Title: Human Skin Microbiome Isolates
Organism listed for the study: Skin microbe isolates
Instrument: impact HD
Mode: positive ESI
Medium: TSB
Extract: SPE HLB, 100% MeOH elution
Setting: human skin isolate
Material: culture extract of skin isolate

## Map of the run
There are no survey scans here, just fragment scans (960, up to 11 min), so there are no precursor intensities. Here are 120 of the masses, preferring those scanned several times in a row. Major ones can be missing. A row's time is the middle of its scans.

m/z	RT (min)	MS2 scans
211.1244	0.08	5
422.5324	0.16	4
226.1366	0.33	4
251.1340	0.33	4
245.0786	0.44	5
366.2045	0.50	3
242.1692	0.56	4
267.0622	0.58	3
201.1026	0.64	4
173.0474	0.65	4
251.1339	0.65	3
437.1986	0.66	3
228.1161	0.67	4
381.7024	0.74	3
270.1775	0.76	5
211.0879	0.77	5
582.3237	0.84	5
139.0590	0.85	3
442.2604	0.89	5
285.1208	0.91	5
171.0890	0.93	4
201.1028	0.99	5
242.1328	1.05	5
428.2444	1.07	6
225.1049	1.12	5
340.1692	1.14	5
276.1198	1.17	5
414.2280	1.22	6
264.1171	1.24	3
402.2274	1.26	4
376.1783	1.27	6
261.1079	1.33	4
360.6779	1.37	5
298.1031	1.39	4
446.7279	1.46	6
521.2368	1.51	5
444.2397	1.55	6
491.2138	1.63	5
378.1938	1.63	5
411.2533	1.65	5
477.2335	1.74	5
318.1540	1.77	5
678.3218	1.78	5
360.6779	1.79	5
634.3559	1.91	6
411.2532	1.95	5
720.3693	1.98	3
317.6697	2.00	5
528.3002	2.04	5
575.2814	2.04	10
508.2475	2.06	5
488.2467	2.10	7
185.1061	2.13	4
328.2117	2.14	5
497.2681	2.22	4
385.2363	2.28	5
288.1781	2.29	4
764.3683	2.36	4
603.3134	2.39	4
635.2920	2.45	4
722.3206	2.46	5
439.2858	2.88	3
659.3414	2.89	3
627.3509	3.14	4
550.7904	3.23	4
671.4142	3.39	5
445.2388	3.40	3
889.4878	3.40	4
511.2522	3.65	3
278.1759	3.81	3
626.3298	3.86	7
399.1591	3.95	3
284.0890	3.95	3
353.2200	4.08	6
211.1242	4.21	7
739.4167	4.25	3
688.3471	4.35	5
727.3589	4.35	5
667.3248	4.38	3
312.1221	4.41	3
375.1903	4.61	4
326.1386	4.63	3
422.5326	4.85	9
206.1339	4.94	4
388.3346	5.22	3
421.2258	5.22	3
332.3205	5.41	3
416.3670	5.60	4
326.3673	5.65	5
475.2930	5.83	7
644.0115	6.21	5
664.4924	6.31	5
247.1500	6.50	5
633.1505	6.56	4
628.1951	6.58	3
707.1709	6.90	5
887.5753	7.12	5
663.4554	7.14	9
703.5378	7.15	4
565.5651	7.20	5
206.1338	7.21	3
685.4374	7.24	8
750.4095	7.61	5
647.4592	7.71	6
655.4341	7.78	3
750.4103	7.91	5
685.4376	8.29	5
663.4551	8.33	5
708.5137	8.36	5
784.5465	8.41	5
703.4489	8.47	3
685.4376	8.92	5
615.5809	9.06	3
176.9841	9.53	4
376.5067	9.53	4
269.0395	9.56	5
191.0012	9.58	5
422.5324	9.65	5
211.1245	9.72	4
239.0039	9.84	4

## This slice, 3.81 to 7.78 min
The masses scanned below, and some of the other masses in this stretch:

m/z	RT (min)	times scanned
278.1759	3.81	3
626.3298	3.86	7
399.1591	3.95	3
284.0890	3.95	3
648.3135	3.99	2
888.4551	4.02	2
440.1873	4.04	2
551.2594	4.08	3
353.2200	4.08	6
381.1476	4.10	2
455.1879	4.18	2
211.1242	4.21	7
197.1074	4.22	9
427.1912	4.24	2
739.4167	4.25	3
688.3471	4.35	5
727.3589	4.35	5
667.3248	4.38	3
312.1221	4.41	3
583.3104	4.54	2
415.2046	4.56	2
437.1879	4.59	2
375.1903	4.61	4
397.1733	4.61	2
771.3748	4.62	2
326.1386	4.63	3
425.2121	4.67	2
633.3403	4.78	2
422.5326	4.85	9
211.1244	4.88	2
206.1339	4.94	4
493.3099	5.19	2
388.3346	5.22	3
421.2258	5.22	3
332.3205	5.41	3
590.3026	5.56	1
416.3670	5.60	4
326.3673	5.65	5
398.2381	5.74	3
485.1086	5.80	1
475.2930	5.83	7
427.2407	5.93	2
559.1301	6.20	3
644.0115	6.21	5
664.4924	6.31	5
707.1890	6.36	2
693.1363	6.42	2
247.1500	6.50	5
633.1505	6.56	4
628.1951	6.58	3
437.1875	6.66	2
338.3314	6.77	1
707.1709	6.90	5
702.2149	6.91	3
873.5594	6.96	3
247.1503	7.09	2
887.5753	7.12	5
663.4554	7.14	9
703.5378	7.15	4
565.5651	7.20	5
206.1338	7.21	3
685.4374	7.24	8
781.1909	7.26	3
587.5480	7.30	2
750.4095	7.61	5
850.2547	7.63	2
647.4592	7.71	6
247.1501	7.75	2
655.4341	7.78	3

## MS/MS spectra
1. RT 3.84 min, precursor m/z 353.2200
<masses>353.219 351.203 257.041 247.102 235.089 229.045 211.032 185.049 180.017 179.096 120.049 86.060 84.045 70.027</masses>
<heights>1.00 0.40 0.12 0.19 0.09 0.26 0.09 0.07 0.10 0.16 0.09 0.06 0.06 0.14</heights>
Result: By mass alone: 86.060 C4H8NO+, 84.045 C4H6NO+. Possible markers: 84.045 (glutamate or glutamine fragment). Formula: undetermined. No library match.

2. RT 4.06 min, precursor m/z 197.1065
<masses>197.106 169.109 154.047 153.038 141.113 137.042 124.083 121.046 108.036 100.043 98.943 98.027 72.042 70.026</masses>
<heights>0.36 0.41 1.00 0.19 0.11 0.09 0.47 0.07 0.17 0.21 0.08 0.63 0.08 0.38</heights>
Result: Formula: undetermined. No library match.

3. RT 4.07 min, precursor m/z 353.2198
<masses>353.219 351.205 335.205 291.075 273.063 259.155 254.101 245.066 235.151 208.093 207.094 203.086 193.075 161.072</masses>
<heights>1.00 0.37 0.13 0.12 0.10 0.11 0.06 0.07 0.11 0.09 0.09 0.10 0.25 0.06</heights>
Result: Formula: undetermined. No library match.

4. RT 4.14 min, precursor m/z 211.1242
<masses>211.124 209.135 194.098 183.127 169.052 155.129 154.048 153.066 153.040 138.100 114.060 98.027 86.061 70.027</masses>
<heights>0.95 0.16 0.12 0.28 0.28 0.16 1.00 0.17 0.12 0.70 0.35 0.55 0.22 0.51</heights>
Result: Neutral losses: NH3 to 194.098. Formula: undetermined. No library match.

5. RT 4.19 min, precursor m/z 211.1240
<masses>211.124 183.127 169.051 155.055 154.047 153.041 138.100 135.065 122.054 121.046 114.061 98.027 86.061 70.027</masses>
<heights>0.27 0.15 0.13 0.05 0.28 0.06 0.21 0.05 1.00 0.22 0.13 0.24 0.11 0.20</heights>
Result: Formula: undetermined. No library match.

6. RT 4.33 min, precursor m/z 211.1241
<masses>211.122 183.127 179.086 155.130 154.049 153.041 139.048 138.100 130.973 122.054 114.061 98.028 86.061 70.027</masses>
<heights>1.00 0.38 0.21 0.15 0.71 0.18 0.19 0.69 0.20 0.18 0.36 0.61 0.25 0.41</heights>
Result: Formula: undetermined. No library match.

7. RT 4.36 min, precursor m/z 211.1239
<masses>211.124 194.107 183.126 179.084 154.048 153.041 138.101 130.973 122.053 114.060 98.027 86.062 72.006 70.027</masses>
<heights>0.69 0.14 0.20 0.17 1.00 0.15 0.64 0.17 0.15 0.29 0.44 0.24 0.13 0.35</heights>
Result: Formula: undetermined. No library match.

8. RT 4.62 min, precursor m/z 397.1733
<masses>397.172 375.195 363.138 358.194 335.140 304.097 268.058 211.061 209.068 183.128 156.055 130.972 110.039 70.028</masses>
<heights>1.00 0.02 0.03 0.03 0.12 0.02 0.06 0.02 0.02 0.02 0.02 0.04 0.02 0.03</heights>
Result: Best ion formula, uncertain: C20H26N2NaO5+. This scan alone may not settle the call.

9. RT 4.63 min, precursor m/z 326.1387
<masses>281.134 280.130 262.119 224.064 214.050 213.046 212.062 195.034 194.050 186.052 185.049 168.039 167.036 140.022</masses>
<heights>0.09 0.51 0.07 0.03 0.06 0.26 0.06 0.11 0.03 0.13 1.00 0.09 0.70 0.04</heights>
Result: Likely formula C19H19NO4 ([M+H]+, ion C19H20NO4+).

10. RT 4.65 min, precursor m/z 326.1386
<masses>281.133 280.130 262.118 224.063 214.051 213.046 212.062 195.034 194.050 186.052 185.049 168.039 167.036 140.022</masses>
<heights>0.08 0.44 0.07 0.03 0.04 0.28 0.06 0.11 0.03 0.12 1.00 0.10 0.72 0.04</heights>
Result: Likely formula C19H19NO4 ([M+H]+, ion C19H20NO4+).

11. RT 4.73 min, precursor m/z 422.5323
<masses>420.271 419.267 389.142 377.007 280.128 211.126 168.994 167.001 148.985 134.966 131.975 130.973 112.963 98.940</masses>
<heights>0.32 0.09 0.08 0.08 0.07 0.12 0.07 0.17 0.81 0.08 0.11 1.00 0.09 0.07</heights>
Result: Likely inorganic or metal-containing ion. (p = 0.80)

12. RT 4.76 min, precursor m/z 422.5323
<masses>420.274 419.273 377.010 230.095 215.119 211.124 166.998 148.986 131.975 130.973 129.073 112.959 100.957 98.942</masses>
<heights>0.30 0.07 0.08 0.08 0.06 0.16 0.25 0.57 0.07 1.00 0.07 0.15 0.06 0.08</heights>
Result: Likely inorganic or metal-containing ion. (p = 0.80)

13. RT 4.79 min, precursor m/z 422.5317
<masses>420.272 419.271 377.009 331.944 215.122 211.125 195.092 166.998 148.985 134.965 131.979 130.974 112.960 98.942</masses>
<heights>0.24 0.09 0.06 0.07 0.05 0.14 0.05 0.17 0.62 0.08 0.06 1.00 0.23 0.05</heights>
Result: Likely inorganic or metal-containing ion. (p = 0.80)

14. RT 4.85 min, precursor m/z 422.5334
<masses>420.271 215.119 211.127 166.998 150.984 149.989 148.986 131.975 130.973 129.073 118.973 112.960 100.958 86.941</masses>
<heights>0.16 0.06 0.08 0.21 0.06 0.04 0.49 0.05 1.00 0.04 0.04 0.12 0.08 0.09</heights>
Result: Likely inorganic or metal-containing ion. (p = 0.80)

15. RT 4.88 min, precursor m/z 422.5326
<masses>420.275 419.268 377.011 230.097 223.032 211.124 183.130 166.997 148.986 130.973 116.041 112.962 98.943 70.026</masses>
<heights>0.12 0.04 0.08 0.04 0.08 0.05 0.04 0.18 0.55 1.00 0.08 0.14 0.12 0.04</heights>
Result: Likely inorganic or metal-containing ion. (p = 0.80)

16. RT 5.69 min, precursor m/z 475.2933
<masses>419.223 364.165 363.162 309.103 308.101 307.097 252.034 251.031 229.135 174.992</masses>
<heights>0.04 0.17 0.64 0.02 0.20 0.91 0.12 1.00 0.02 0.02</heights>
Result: Best ion formula, uncertain: C26H35N8O+. This ion alone may not settle the call. Much of the strong signal is not assigned to this ion.

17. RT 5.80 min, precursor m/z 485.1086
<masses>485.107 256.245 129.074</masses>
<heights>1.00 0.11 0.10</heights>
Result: Likely siloxane background ion. This scan alone may not settle the call. (p = 0.93)

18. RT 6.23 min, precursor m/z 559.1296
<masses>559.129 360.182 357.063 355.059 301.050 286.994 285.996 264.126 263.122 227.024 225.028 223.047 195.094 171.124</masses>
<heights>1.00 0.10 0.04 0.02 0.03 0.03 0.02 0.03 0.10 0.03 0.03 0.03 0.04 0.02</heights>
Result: Best ion formula, uncertain: C26H25ClN6NaO3S+. This scan alone may not settle the call. (p = 0.69).
Peak formulas, by exact mass: 559.129 = C26H25ClN6NaO3S+ precursor; 360.182 = C21H22N5O+; 286.994 = C10H5ClN4NaO3+; 195.094 = C12H16Cl+; 171.124 = C7H15N4O+
Ranked candidates for C26H25ClN6O3S [M+Na]+: N#CCCN(C1CCCC1)S(=O)(=O)c1ccc(Nc2ncc3c(n2)-c2ccc(Cl)cc2NC(=O)C3)cc1 (8%); [C-]#[N+]CCN(C1CCCC1)S(=O)(=O)c1ccc(Nc2ncc3c(n2)-c2ccc(Cl)cc2NC(=O)C3)cc1 (3%); none of these (89%)

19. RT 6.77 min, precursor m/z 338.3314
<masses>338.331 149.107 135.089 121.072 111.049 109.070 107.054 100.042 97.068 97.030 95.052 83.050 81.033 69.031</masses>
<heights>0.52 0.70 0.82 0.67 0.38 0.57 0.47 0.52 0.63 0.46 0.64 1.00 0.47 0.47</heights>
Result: By mass alone: 83.050 C5H7O+, 81.033 C5H5O+. Formula: undetermined. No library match.

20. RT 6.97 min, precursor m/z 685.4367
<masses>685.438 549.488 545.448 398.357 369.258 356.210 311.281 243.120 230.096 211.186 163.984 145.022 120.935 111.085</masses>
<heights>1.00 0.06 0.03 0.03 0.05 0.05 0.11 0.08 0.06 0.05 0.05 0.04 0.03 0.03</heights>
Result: Ion formula C42H63NaO4P+; adduct and structure open. This ion alone may not settle the call.

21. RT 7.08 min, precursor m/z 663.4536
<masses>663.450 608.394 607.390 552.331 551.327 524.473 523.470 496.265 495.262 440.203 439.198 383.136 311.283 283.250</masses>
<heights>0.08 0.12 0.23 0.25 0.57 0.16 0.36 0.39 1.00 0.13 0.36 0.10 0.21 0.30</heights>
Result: Best ion formula, uncertain: C42H64O4P+. This scan alone may not settle the call.

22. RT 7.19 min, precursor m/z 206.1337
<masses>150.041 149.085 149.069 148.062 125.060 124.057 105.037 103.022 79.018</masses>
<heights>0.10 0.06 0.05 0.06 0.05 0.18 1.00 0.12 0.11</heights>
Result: Formula: undetermined. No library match.

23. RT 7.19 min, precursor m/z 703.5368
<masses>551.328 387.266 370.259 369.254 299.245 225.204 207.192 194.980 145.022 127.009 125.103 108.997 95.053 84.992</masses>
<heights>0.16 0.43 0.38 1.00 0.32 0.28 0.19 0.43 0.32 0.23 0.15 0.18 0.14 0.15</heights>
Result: Formula: undetermined. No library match.

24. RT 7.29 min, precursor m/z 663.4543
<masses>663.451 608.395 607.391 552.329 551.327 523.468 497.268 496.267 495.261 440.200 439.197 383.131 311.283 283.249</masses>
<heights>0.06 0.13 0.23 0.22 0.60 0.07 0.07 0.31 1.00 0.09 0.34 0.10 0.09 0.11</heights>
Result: Ion formula C42H64O4P+; adduct and structure open. This scan alone may not settle the call.

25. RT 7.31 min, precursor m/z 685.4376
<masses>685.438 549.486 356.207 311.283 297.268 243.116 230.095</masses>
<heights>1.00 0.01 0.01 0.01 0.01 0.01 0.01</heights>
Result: Best ion formula, uncertain: C37H67O7P2+. This scan alone may not settle the call.

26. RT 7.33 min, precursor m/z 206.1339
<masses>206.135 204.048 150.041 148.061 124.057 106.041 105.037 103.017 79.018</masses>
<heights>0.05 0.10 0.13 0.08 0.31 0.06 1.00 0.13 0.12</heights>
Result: Formula: undetermined. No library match.

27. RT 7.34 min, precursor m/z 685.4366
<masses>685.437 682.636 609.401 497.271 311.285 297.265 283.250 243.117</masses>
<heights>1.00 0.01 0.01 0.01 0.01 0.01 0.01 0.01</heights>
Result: Best ion formula, uncertain: C37H67O7P2+. This scan alone may not settle the call.

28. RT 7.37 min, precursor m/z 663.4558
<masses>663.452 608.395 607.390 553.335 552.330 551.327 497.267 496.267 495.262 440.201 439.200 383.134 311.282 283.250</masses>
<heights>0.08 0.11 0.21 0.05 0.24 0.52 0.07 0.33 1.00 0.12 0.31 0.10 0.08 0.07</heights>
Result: Ion formula C42H64O4P+; adduct and structure open. This scan alone may not settle the call.

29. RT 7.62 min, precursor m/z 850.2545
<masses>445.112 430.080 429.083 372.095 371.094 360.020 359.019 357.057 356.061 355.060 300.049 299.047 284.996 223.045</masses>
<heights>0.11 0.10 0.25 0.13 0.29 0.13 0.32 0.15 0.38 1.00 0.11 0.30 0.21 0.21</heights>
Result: Best ion formula, uncertain: C42H44NO18+. This ion alone may not settle the call. (p = 0.77).
Peak formulas, by exact mass: 445.112 = C22H21O10+; 429.083 = C24H15NO7+•; 284.996 = C6H7NO12+•; 223.045 = C7H11O8+

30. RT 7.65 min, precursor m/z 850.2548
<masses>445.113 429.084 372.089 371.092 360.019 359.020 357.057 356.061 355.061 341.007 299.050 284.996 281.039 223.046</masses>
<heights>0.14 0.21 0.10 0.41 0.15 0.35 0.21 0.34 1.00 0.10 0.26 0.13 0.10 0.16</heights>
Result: Best ion formula, uncertain: C42H44NO18+. This ion alone may not settle the call. (p = 0.73).
Peak formulas, by exact mass: 445.113 = C22H21O10+; 429.084 = C24H15NO7+•; 371.092 = C23H15O5+; 360.019 = C12H10NO12+; 356.061 = C14H14NO10+; 284.996 = C6H7NO12+•; 223.046 = C7H11O8+

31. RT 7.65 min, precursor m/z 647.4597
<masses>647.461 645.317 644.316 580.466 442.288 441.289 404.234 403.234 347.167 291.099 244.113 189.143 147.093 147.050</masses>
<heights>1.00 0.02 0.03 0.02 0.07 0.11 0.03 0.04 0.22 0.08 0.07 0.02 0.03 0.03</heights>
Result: Ion formula C42H64O3P+; adduct and structure open. This scan alone may not settle the call.

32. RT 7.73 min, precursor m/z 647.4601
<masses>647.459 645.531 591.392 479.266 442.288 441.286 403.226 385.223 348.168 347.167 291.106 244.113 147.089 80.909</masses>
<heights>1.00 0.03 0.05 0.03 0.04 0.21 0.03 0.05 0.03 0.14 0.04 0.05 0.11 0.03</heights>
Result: Ion formula C42H64O3P+; adduct and structure open. This scan alone may not settle the call.

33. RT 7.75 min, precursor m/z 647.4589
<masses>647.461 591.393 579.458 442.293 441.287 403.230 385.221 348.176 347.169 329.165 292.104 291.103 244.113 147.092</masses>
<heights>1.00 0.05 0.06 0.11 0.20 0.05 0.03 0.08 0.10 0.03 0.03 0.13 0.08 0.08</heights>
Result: Best ion formula, uncertain: C42H64O3P+. This scan alone may not settle the call.

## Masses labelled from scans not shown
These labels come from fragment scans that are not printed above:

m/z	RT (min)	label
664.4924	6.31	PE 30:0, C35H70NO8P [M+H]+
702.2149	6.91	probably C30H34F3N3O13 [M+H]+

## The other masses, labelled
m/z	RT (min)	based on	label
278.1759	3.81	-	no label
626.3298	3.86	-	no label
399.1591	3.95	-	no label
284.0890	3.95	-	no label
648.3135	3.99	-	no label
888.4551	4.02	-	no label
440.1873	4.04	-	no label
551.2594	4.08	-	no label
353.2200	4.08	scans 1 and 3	no label
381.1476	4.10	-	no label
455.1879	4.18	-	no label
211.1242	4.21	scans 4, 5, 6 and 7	no label
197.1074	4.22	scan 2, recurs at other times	no label (perhaps background, or a peak's tail)
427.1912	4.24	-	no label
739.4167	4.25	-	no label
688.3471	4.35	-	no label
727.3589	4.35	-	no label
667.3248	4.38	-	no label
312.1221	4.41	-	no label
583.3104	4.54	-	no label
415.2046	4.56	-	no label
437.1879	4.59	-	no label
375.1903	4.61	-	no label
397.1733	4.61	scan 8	tentatively C20H26N2NaO5+
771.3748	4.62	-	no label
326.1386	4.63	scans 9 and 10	probably C19H19NO4 [M+H]+
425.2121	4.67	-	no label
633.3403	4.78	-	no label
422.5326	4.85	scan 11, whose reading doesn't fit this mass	no label
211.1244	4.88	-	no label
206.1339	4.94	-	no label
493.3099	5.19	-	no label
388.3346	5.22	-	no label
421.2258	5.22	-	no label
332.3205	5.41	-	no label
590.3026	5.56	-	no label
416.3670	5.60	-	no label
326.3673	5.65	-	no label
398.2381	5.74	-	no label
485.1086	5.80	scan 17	probably a siloxane background ion
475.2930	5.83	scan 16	tentatively C26H35N8O+ (the spectrum may be mixed)
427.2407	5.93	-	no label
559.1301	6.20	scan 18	tentatively C26H25ClN6NaO3S+
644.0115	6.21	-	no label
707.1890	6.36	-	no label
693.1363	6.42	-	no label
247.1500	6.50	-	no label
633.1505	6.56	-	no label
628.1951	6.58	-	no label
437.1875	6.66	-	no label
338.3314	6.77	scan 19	no label
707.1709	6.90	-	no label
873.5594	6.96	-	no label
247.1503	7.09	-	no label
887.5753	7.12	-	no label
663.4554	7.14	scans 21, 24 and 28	tentatively C42H64O4P+
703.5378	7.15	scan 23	no label
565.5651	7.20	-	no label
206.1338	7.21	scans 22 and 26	no label
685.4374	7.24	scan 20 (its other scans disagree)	probably C42H63NaO4P+
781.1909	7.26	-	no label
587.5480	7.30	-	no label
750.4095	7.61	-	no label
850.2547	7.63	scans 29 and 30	tentatively C42H44NO18+
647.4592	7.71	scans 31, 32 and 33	probably C42H64O3P+
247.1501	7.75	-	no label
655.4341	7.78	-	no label